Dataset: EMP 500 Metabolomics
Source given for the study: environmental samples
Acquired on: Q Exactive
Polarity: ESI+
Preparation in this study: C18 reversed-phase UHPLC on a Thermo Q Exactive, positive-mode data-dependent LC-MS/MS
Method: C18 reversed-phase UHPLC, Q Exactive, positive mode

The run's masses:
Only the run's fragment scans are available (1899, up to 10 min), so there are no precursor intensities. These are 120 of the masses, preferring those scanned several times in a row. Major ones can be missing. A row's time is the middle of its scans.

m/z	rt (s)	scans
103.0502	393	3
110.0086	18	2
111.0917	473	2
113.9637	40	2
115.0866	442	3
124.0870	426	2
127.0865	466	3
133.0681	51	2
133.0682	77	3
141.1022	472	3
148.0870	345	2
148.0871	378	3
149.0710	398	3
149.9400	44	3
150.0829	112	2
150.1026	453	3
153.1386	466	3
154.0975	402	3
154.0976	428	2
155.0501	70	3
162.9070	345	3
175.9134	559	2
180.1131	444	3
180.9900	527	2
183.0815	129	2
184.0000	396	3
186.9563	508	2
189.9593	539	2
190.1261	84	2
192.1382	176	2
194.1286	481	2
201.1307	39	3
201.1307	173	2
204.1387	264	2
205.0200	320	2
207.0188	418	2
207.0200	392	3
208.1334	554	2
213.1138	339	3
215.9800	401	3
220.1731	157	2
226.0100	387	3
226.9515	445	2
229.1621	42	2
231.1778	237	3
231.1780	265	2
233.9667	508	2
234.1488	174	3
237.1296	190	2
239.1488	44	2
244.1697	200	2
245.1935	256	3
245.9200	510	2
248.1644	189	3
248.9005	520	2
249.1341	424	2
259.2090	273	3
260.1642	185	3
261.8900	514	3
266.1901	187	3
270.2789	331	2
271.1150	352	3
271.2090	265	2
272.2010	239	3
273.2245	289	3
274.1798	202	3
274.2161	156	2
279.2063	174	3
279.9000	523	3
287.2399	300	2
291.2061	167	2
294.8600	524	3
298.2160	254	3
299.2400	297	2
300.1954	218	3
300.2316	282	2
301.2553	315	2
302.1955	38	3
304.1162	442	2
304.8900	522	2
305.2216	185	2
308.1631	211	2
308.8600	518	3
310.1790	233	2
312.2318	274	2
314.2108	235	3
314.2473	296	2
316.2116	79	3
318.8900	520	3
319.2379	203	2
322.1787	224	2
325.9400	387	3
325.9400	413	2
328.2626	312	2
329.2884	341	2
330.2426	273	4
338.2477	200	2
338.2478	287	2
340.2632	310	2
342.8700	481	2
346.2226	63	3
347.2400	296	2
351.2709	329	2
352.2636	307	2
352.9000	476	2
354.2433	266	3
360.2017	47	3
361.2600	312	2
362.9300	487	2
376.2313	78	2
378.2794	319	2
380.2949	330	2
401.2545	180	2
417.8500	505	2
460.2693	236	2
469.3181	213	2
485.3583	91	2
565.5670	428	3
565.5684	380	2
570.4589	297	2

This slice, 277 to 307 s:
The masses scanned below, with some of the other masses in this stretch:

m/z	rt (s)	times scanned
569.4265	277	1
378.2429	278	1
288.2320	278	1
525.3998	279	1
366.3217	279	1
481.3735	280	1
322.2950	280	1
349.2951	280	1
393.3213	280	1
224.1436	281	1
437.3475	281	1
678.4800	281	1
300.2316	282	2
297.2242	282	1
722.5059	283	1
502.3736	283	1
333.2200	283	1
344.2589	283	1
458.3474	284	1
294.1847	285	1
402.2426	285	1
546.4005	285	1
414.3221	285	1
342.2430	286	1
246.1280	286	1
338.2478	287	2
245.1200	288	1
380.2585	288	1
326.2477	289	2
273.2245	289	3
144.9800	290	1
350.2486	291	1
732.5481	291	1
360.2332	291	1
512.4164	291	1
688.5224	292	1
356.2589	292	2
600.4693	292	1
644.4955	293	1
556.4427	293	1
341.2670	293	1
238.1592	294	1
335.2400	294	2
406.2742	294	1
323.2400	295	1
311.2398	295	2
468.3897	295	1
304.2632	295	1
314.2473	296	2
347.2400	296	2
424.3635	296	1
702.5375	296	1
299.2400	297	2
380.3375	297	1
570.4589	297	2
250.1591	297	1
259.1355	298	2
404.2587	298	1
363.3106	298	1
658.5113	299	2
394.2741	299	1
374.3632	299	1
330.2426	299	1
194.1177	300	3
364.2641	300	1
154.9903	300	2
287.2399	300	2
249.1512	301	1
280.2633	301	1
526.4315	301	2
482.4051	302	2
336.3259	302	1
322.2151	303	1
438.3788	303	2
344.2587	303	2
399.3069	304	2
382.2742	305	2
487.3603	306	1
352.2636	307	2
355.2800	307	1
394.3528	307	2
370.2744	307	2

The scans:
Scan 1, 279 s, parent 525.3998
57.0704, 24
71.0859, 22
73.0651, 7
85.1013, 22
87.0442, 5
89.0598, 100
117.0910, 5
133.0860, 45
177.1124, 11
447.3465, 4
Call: Ion C27H57O9+, likely [M+H]+ of C27H56O9; structure open. (p = 0.99). Class: Organooxygen compounds.
Possible structures for C27H56O9 [M+H]+ (probability):
- CCCCCCCCCCCOCCOCCOCCOCCOCCOCCOCCOCCO: 0.43
- something else: 0.57
Assigned peaks:
- 57.0704: C4H9+
- 71.0859: C5H11+
- 73.0651: C4H9O+
- 85.1013: C6H13+
- 87.0442: C4H7O2+
- 89.0598: C4H9O2+
- 117.0910: C6H13O2+
- 133.0860: C6H13O3+
- 177.1124: C8H17O4+

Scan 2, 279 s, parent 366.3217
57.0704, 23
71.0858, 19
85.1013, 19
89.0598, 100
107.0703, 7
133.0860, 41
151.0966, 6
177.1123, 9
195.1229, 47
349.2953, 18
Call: Ion C19H44NO5+, likely [M+NH4]+ of C19H40O5; structure open. (p = 1.00). Class: Organooxygen compounds.
Possible structures for C19H40O5 [M+NH4]+ (probability):
- 2-[2-[2-(2-undecoxyethoxy)ethoxy]ethoxy]ethanol, CCCCCCCCCCCOCCOCCOCCOCCO: 0.50
- 2-[2-[2-[2-(9-methyldecoxy)ethoxy]ethoxy]ethoxy]ethanol, CC(C)CCCCCCCCOCCOCCOCCOCCO: 0.04
- something else: 0.46
Assigned peaks:
- 57.0704: C4H9+
- 71.0858: C5H11+
- 85.1013: C6H13+
- 107.0703: C4H11O3+
- 151.0966: C6H15O4+
- 195.1229: C8H19O5+
- 349.2953: C19H41O5+

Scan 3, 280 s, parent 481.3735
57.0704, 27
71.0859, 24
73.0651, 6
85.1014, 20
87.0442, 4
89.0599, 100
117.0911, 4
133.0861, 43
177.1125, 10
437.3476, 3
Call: Ion C25H53O8+, likely [M+H]+ of C25H52O8; structure open. (p = 0.97). Class: Organooxygen compounds.
Assigned peaks:
- 57.0704: C4H9+
- 71.0859: C5H11+
- 73.0651: C4H9O+
- 85.1014: C6H13+
- 89.0599: C4H9O2+
- 133.0861: C6H13O3+
- 177.1125: C8H17O4+

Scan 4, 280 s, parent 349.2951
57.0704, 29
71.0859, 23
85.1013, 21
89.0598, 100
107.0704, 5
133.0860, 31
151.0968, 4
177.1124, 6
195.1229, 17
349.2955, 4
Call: Elutes with scan 2, and together they fit one molecule, C19H40O5, as [M+NH4]+ there and [M+H]+ here. [M+H]+ of C19H40O5; probably 2-[2-[2-(2-undecoxyethoxy)ethoxy]ethoxy]ethanol, CCCCCCCCCCCOCCOCCOCCOCCO or a near isomer. (p = 0.72). Class: Organooxygen compounds.
Assigned peaks:
- 57.0704: C4H9+
- 71.0859: C5H11+
- 85.1013: C6H13+
- 107.0704: C4H11O3+
- 151.0968: C6H15O4+
- 195.1229: C8H19O5+
- 349.2955: C19H41O5+ precursor

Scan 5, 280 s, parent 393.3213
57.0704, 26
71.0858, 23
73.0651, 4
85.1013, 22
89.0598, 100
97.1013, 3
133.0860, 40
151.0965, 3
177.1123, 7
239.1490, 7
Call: [M+H]+ of C21H44O6; probably 2-[2-[2-[2-(2-undecoxyethoxy)ethoxy]ethoxy]ethoxy]ethanol, CCCCCCCCCCCOCCOCCOCCOCCOCCO or a near isomer. (p = 0.71). Class: Organooxygen compounds.
Assigned peaks:
- 57.0704: C4H9+
- 71.0858: C5H11+
- 85.1013: C6H13+
- 239.1490: C10H23O6+

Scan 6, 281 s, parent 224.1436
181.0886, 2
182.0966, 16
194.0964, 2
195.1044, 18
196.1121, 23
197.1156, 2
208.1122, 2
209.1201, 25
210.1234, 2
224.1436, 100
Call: Ion C16H18N+, likely [M+H]+ of C16H17N; structure open. (p = 0.93).
Assigned peaks:
- 182.0966: C13H12N+
- 194.0964: C14H12N+
- 195.1044: C14H13N+•
- 196.1121: C14H14N+
- 208.1122: C15H14N+
- 209.1201: C15H15N+•
- 224.1436: C16H18N+ precursor

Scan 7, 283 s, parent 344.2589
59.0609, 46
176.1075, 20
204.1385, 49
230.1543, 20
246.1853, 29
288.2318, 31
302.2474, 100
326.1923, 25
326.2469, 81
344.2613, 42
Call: Ion C22H34NO2+, likely [M+H]+ of C22H33NO2; structure open. (p = 0.84).
Assigned peaks:
- 176.1075: C11H14NO+
- 204.1385: C13H18NO+
- 230.1543: C15H20NO+
- 246.1853: C16H24NO+
- 288.2318: C19H30NO+
- 302.2474: C20H32NO+
- 326.2469: C22H32NO+
- 344.2613: C22H34NO2+ precursor

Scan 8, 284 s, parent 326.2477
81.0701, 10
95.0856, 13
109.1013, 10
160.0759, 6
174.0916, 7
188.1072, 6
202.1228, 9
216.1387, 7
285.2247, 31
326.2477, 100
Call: Tentative composition C22H32NO+. (p = 0.89).
Assigned peaks:
- 81.0701: C6H9+
- 95.0856: C7H11+
- 109.1013: C8H13+
- 160.0759: C10H10NO+
- 174.0916: C11H12NO+
- 188.1072: C12H14NO+
- 202.1228: C13H16NO+
- 216.1387: C14H18NO+
- 326.2477: C22H32NO+ precursor

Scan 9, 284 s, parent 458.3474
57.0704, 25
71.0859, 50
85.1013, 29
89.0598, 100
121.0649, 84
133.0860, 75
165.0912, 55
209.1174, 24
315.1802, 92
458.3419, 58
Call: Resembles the [M+NH4]+ spectrum of MG 18:3 (m/z 370.2952); the precursor differs by +C4H8O2. Ion C25H48NO6+, neutral C25H44O6. Treat the relationship as a lead only.
Assigned peaks:
- 57.0704: C4H9+
- 71.0859: C5H11+
- 85.1013: C6H13+
- 121.0649: C8H9O+
- 165.0912: C10H13O2+
- 209.1174: C12H17O3+
- 315.1802: C16H27O6+

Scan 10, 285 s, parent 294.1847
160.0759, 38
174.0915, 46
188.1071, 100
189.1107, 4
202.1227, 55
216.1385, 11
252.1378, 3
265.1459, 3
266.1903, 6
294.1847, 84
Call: Ion C20H24NO+, likely [M+H]+ of C20H23NO; structure open. (p = 0.72).
Assigned peaks:
- 160.0759: C10H10NO+
- 174.0915: C11H12NO+
- 188.1071: C12H14NO+
- 202.1227: C13H16NO+
- 216.1385: C14H18NO+
- 266.1903: C19H24N+
- 294.1847: C20H24NO+ precursor

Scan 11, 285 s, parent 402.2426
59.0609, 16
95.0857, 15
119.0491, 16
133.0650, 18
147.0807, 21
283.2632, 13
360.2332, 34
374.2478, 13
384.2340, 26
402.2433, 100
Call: Tentative composition C27H32NO2+. A better scan would help confirm this. (p = 0.77).
Assigned peaks:
- 95.0857: C7H11+
- 119.0491: C8H7O+
- 133.0650: C9H9O+
- 147.0807: C10H11O+
- 360.2332: C25H30NO+
- 374.2478: C26H32NO+
- 384.2340: C27H30NO+
- 402.2433: C27H32NO2+ precursor

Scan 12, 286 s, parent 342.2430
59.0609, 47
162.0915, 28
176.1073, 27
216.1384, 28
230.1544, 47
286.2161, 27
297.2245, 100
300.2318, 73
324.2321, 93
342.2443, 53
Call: Ion C22H32NO2+, likely [M+H]+ of C22H31NO2; structure open. (p = 0.85).
Assigned peaks:
- 162.0915: C10H12NO+
- 176.1073: C11H14NO+
- 216.1384: C14H18NO+
- 230.1544: C15H20NO+
- 286.2161: C19H28NO+
- 300.2318: C20H30NO+
- 324.2321: C22H30NO+
- 342.2443: C22H32NO2+ precursor

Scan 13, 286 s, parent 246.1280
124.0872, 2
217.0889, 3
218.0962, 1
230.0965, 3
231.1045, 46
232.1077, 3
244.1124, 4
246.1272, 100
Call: Composition C18H16N+; not identified further. (p = 1.00).
Assigned peaks:
- 230.0965: C17H12N+
- 231.1045: C17H13N+•
- 246.1272: C18H16N+ precursor

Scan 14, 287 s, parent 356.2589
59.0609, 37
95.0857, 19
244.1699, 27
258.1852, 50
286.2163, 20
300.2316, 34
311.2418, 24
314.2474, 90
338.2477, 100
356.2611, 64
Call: Composition C23H34NO2+; not identified further. (p = 0.99).
Assigned peaks:
- 95.0857: C7H11+
- 244.1699: C16H22NO+
- 258.1852: C17H24NO+
- 286.2163: C19H28NO+
- 300.2316: C20H30NO+
- 314.2474: C21H32NO+
- 338.2477: C23H32NO+
- 356.2611: C23H34NO2+ precursor

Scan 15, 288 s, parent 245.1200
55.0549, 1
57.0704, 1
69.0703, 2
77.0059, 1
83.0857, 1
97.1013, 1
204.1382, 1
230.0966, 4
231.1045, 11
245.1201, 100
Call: Formula candidates: C12H21O3S+ 0.69. Assuming C12H21O3S+: fragments: 231.1045 C11H19O3S+, 97.1013 C7H13+, 83.0857 C6H11+, 77.0059 C2H5OS+, 69.0703 C5H9+, 57.0704 C4H9+, 55.0549 C4H7+.

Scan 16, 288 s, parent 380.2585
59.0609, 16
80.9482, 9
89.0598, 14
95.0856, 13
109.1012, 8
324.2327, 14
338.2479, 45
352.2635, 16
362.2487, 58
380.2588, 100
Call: Composition C25H34NO2+; not identified further. (p = 0.96).
Assigned peaks:
- 95.0856: C7H11+
- 109.1012: C8H13+
- 324.2327: C22H30NO+
- 338.2479: C23H32NO+
- 352.2635: C24H34NO+
- 362.2487: C25H32NO+
- 380.2588: C25H34NO2+ precursor

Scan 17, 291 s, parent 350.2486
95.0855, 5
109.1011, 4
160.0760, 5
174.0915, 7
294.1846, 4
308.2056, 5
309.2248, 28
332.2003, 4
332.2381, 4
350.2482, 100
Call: Mass differences fit H2O to 332.2381, C4H8 to 294.1846. By mass alone: 109.1011 C8H13+, 95.0855 C7H11+.

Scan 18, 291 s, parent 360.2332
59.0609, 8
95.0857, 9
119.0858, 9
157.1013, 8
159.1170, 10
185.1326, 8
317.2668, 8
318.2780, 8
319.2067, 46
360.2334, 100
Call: Tentative composition C25H30NO+. A better scan would help confirm this. (p = 0.77).
Assigned peaks:
- 95.0857: C7H11+
- 119.0858: C9H11+
- 157.1013: C12H13+
- 159.1170: C12H15+
- 185.1326: C14H17+
- 319.2067: C23H27O+
- 360.2334: C25H30NO+ precursor

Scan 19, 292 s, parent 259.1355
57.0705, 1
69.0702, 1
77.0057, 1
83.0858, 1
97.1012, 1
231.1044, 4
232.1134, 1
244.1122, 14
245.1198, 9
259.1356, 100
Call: Mass differences fit C2H4 to 231.1044. Formula candidates: C13H23O3S+ 0.68. Assuming C13H23O3S+: assigned product ions: 245.1198 C12H21O3S+, 231.1044 C11H19O3S+, 97.1012 C7H13+, 83.0858 C6H11+, 77.0057 C2H5OS+, 69.0702 C5H9+, 57.0705 C4H9+.

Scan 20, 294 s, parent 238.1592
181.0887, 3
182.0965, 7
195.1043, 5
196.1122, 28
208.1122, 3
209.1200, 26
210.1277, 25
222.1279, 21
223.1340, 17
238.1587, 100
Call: Ion C17H20N+, likely [M+H]+ of C17H19N; structure open. (p = 0.94). Class: Indoles and derivatives.
Assigned peaks:
- 181.0887: C13H11N+•
- 182.0965: C13H12N+
- 195.1043: C14H13N+•
- 196.1122: C14H14N+
- 208.1122: C15H14N+
- 209.1200: C15H15N+•
- 210.1277: C15H16N+
- 222.1279: C16H16N+
- 223.1340: C16H17N+•
- 238.1587: C17H20N+ precursor

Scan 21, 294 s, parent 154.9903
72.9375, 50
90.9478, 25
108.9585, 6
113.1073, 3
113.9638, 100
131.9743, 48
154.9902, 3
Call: Likely inorganic or metal-containing ion. (p = 0.80)

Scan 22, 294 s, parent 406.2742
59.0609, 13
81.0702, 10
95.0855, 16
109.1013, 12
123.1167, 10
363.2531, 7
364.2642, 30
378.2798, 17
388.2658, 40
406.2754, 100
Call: Tentative composition C27H36NO2+. (p = 0.72).
Assigned peaks:
- 81.0702: C6H9+
- 95.0855: C7H11+
- 109.1013: C8H13+
- 123.1167: C9H15+
- 364.2642: C25H34NO+
- 378.2798: C26H36NO+
- 388.2658: C27H34NO+
- 406.2754: C27H36NO2+ precursor

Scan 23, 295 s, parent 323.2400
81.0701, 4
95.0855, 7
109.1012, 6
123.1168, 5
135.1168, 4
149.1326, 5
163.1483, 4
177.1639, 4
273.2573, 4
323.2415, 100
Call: By mass alone: 163.1483 C12H19+, 149.1326 C11H17+, 135.1168 C10H15+, 123.1168 C9H15+, 109.1012 C8H13+, 95.0855 C7H11+, 81.0701 C6H9+. Formula candidates: C20H35OS+ 0.20.

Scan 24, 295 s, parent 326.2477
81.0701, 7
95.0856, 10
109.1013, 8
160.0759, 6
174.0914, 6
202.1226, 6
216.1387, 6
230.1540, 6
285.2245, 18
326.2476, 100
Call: Tentative composition C22H32NO+. (p = 0.89).
Assigned peaks:
- 81.0701: C6H9+
- 95.0856: C7H11+
- 109.1013: C8H13+
- 160.0759: C10H10NO+
- 174.0914: C11H12NO+
- 202.1226: C13H16NO+
- 216.1387: C14H18NO+
- 230.1540: C15H20NO+
- 326.2476: C22H32NO+ precursor

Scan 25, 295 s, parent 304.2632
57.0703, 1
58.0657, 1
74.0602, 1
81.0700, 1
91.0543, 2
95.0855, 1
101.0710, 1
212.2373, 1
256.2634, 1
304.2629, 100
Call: Ion C20H34NO+, likely [M+H]+ of C20H33NO; structure open. (p = 0.72).
Possible structures for C20H33NO [M+H]+ (probability):
- CCC1(C)CC(CCNCc2ccccc2)(C(C)C)CCO1: 0.46
- 2-amino-1-phenyltetradec-6-en-3-ol, CCCCCCCC=CCCC(O)C(N)Cc1ccccc1: 0.04
- something else: 0.50
Assigned peaks:
- 57.0703: C4H9+
- 58.0657: C3H8N+
- 74.0602: C3H8NO+
- 81.0700: C6H9+
- 91.0543: C7H7+
- 95.0855: C7H11+
- 212.2373: C14H30N+
- 304.2629: C20H34NO+ precursor

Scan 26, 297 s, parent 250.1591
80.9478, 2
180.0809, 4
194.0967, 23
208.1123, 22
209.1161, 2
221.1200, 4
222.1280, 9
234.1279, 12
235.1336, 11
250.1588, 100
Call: Ion C18H20N+, likely [M+H]+ of C18H19N; structure open. (p = 0.97).
Assigned peaks:
- 180.0809: C13H10N+
- 194.0967: C14H12N+
- 208.1123: C15H14N+
- 221.1200: C16H15N+•
- 222.1280: C16H16N+
- 234.1279: C17H16N+
- 250.1588: C18H20N+ precursor

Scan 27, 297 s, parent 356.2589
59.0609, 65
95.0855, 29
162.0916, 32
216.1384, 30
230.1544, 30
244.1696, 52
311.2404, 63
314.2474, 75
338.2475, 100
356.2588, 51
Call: Ion C23H34NO2+, likely [M+H]+ of C23H33NO2; structure open. (p = 0.78).
Assigned peaks:
- 95.0855: C7H11+
- 162.0916: C10H12NO+
- 216.1384: C14H18NO+
- 230.1544: C15H20NO+
- 244.1696: C16H22NO+
- 314.2474: C21H32NO+
- 338.2475: C23H32NO+
- 356.2588: C23H34NO2+ precursor

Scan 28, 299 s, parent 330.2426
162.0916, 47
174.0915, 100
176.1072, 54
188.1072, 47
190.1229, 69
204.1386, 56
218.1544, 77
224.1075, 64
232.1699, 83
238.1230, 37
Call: Formula candidates: C21H32NO2+ 0.86. Top candidate: [M+H]+ of C21H31NO2. Assuming C21H32NO2+: peaks explained: 232.1699 C15H22NO+, 218.1544 C14H20NO+, 204.1386 C13H18NO+, 190.1229 C12H16NO+, 188.1072 C12H14NO+, 176.1072 C11H14NO+, 174.0915 C11H12NO+, 162.0916 C10H12NO+. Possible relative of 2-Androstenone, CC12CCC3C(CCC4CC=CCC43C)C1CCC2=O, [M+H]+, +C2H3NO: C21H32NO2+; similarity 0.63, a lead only.

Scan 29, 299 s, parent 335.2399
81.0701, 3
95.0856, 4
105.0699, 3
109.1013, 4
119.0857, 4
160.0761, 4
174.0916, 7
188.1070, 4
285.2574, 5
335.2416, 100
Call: By mass alone: 119.0857 C9H11+, 109.1013 C8H13+, 105.0699 C8H9+, 95.0856 C7H11+, 81.0701 C6H9+.

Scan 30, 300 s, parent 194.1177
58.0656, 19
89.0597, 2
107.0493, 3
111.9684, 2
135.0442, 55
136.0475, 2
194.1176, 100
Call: Ion C11H16NO2+, likely [M]+ of C11H16NO2; structure open. (p = 0.88).
Possible structures for C11H16NO2 [M]+ (probability):
- (4-carboxyphenyl)methyl-trimethylazanium, C[N+](C)(C)Cc1ccc(C(=O)O)cc1: 0.57
- (3-carboxyphenyl)methyl-trimethylazanium, C[N+](C)(C)Cc1cccc(C(=O)O)c1: 0.06
- something else: 0.37
Assigned peaks:
- 58.0656: C3H8N+
- 107.0493: C7H7O+
- 135.0442: C8H7O2+
- 194.1176: C11H16NO2+ precursor

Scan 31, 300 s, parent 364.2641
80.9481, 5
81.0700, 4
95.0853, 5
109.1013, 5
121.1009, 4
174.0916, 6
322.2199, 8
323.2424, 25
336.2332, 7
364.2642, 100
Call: Composition C25H34NO+; not identified further. Another ion of the same compound would help confirm this. (p = 0.93).
Assigned peaks:
- 81.0700: C6H9+
- 95.0853: C7H11+
- 109.1013: C8H13+
- 121.1009: C9H13+
- 174.0916: C11H12NO+
- 336.2332: C23H30NO+
- 364.2642: C25H34NO+ precursor

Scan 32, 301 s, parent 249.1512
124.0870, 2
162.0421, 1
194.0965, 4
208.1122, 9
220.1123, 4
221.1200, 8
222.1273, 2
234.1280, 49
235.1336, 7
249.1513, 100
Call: Mass differences fit C2H4 to 221.1200. Formula candidates: C12H25O3S+ 0.13.

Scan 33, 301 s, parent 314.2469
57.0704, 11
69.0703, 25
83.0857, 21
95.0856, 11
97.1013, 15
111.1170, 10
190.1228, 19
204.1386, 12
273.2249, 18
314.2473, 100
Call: Tentative composition C21H32NO+. A better scan would help confirm this. (p = 0.72).
Assigned peaks:
- 57.0704: C4H9+
- 69.0703: C5H9+
- 83.0857: C6H11+
- 95.0856: C7H11+
- 97.1013: C7H13+
- 111.1170: C8H15+
- 190.1228: C12H16NO+
- 204.1386: C13H18NO+
- 314.2473: C21H32NO+ precursor

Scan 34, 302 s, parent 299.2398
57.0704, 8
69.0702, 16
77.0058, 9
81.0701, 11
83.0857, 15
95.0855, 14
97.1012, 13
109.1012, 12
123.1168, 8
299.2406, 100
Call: By mass alone: 123.1168 C9H15+, 109.1012 C8H13+, 97.1012 C7H13+, 95.0855 C7H11+, 83.0857 C6H11+, 81.0701 C6H9+, 69.0702 C5H9+, 57.0704 C4H9+. Formula candidates: C18H35OS+ 0.19. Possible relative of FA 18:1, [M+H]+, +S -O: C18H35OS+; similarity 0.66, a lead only.

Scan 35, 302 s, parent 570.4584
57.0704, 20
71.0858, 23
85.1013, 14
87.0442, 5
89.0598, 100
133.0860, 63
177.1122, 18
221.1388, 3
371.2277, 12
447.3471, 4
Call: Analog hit: Polidocanol | CCCCCCCCCCCCOCCOCCOCCOCCOCCOCCOCCOCCOCCO | [M+NH4]+ | delta -30.0106 | -CH2O. So [M+NH4]+ of C29H60O9. The scaffold is a hypothesis.
Assigned peaks:
- 57.0704: C4H9+
- 71.0858: C5H11+
- 85.1013: C6H13+
- 87.0442: C4H7O2+
- 89.0598: C4H9O2+
- 133.0860: C6H13O3+
- 177.1122: C8H17O4+
- 221.1388: C10H21O5+

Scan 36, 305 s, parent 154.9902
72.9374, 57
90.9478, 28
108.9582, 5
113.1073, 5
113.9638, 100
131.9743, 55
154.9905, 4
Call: Likely inorganic or metal-containing ion. (p = 0.80)

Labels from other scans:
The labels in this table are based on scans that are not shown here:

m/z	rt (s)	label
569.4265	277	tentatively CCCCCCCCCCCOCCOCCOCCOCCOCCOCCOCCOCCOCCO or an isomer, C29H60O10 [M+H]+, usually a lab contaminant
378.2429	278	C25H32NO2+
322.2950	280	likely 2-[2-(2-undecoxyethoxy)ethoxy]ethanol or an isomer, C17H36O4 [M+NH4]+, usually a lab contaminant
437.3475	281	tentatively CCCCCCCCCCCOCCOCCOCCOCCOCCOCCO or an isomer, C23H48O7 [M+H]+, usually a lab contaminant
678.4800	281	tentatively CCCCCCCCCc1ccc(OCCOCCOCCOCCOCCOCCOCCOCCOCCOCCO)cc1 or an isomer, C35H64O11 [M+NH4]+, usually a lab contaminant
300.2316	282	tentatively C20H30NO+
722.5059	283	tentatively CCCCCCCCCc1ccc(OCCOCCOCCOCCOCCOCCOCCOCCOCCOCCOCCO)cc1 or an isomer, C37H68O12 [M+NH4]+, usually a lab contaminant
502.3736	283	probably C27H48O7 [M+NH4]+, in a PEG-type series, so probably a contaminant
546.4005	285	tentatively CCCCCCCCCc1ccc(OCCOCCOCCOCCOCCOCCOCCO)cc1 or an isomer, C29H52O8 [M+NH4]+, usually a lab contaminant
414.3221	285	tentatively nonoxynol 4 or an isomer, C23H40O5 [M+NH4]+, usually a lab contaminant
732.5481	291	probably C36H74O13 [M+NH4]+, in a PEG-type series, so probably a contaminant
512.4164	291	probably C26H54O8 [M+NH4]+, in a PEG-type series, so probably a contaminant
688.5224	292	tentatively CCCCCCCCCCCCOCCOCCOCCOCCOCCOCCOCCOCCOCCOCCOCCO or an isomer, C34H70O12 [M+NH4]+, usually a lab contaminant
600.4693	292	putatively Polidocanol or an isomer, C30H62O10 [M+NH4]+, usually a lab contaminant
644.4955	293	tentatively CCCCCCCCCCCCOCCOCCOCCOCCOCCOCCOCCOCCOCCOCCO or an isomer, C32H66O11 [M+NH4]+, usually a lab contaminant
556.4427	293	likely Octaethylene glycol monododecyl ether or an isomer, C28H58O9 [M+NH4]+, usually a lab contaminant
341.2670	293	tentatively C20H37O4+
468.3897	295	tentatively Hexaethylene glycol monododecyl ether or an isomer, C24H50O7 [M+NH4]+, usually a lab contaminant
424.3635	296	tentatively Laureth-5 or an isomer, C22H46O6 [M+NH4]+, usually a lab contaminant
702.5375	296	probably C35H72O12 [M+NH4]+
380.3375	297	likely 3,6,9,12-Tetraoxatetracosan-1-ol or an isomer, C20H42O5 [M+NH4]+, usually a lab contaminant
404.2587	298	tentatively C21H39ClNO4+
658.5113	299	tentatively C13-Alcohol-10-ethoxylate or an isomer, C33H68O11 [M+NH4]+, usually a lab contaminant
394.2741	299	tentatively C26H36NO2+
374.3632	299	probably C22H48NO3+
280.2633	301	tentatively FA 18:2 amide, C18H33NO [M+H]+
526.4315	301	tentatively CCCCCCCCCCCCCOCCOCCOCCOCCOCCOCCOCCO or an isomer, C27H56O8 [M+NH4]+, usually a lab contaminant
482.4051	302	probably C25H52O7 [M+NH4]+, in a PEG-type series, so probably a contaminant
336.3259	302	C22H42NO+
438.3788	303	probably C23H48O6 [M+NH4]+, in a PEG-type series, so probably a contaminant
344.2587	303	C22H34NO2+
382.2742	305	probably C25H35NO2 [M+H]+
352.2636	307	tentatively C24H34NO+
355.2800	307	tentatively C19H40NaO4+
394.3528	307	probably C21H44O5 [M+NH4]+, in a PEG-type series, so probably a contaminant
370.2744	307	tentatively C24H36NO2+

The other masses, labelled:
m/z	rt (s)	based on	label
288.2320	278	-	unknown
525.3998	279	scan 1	probably C27H56O9 [M+H]+, in a PEG-type series, so probably a contaminant
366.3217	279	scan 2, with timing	probably [M+NH4]+ of the molecule that gives 349.2951 (C19H40O5), usually a lab contaminant
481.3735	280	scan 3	probably C25H52O8 [M+H]+, in a PEG-type series, so probably a contaminant
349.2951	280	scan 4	likely 2-[2-[2-(2-undecoxyethoxy)ethoxy]ethoxy]ethanol or an isomer, C19H40O5 [M+H]+, usually a lab contaminant
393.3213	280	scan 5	likely 2-[2-[2-[2-(2-undecoxyethoxy)ethoxy]ethoxy]ethoxy]ethanol or an isomer, C21H44O6 [M+H]+, usually a lab contaminant
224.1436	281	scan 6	probably C16H17N [M+H]+
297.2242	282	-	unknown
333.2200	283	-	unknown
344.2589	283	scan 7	probably C22H33NO2 [M+H]+
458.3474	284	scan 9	probably C25H44O6 [M+NH4]+, in a PEG-type series, so probably a contaminant
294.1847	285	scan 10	probably C20H23NO [M+H]+
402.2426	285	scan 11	tentatively C27H32NO2+
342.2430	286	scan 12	probably C22H31NO2 [M+H]+
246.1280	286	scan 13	C18H16N+
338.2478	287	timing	probably [M+H-H2O]+ of the molecule that gives 356.2589 (C23H33NO2)
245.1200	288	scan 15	unknown
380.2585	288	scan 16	C25H34NO2+
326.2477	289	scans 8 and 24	tentatively C22H32NO+
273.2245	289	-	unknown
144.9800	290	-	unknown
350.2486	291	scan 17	unknown
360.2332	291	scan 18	tentatively C25H30NO+
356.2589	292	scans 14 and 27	probably C23H33NO2 [M+H]+
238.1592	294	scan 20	probably C17H19N [M+H]+
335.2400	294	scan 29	unknown
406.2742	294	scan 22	tentatively C27H36NO2+
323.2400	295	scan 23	unknown
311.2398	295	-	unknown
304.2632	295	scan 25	probably C20H33NO [M+H]+
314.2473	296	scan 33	tentatively C21H32NO+
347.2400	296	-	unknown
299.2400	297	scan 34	unknown
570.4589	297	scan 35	probably C29H60O9 [M+NH4]+, in a PEG-type series, so probably a contaminant
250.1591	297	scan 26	probably C18H19N [M+H]+
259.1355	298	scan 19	unknown
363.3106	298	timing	probably [M+H]+ of the molecule that gives 380.3375 (likely 3,6,9,12-Tetraoxatetracosan-1-ol or an isomer), usually a lab contaminant
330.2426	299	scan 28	unknown
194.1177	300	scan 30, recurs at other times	probably C11H16NO2 [M]+ (perhaps background, or a peak's tail)
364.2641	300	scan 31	probably C25H34NO+
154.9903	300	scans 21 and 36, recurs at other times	probably an inorganic or metal-containing ion (perhaps background, or a peak's tail)
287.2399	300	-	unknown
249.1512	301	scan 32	unknown
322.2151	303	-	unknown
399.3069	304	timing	probably [M+Na]+ of the molecule that gives 394.3528 (C21H44O5), in a PEG-type series, so probably a contaminant
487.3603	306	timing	probably [M+Na]+ of the molecule that gives 482.4051 (C25H52O7), in a PEG-type series, so probably a contaminant

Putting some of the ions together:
- At 280 s, 2 masses probably come from one molecule, likely 2-[2-[2-(2-undecoxyethoxy)ethoxy]ethoxy]ethanol or an isomer (C19H40O5), usually a lab contaminant: 349.2951 [M+H]+ and 366.3217 [M+NH4]+.
- At 292 s, 2 masses probably come from one molecule, C23H33NO2: 356.2589 [M+H]+ and 338.2478 [M+H-H2O]+.
- At 297 s, 2 masses probably come from one molecule, likely 3,6,9,12-Tetraoxatetracosan-1-ol or an isomer (C20H42O5), usually a lab contaminant: 380.3375 [M+NH4]+ and 363.3106 [M+H]+.
- At 302 s, 2 masses probably come from one molecule, C25H52O7, in a PEG-type series, so probably a contaminant: 482.4051 [M+NH4]+ and 487.3603 [M+Na]+.
- At 307 s, 2 masses probably come from one molecule, C21H44O5, in a PEG-type series, so probably a contaminant: 394.3528 [M+NH4]+ and 399.3069 [M+Na]+.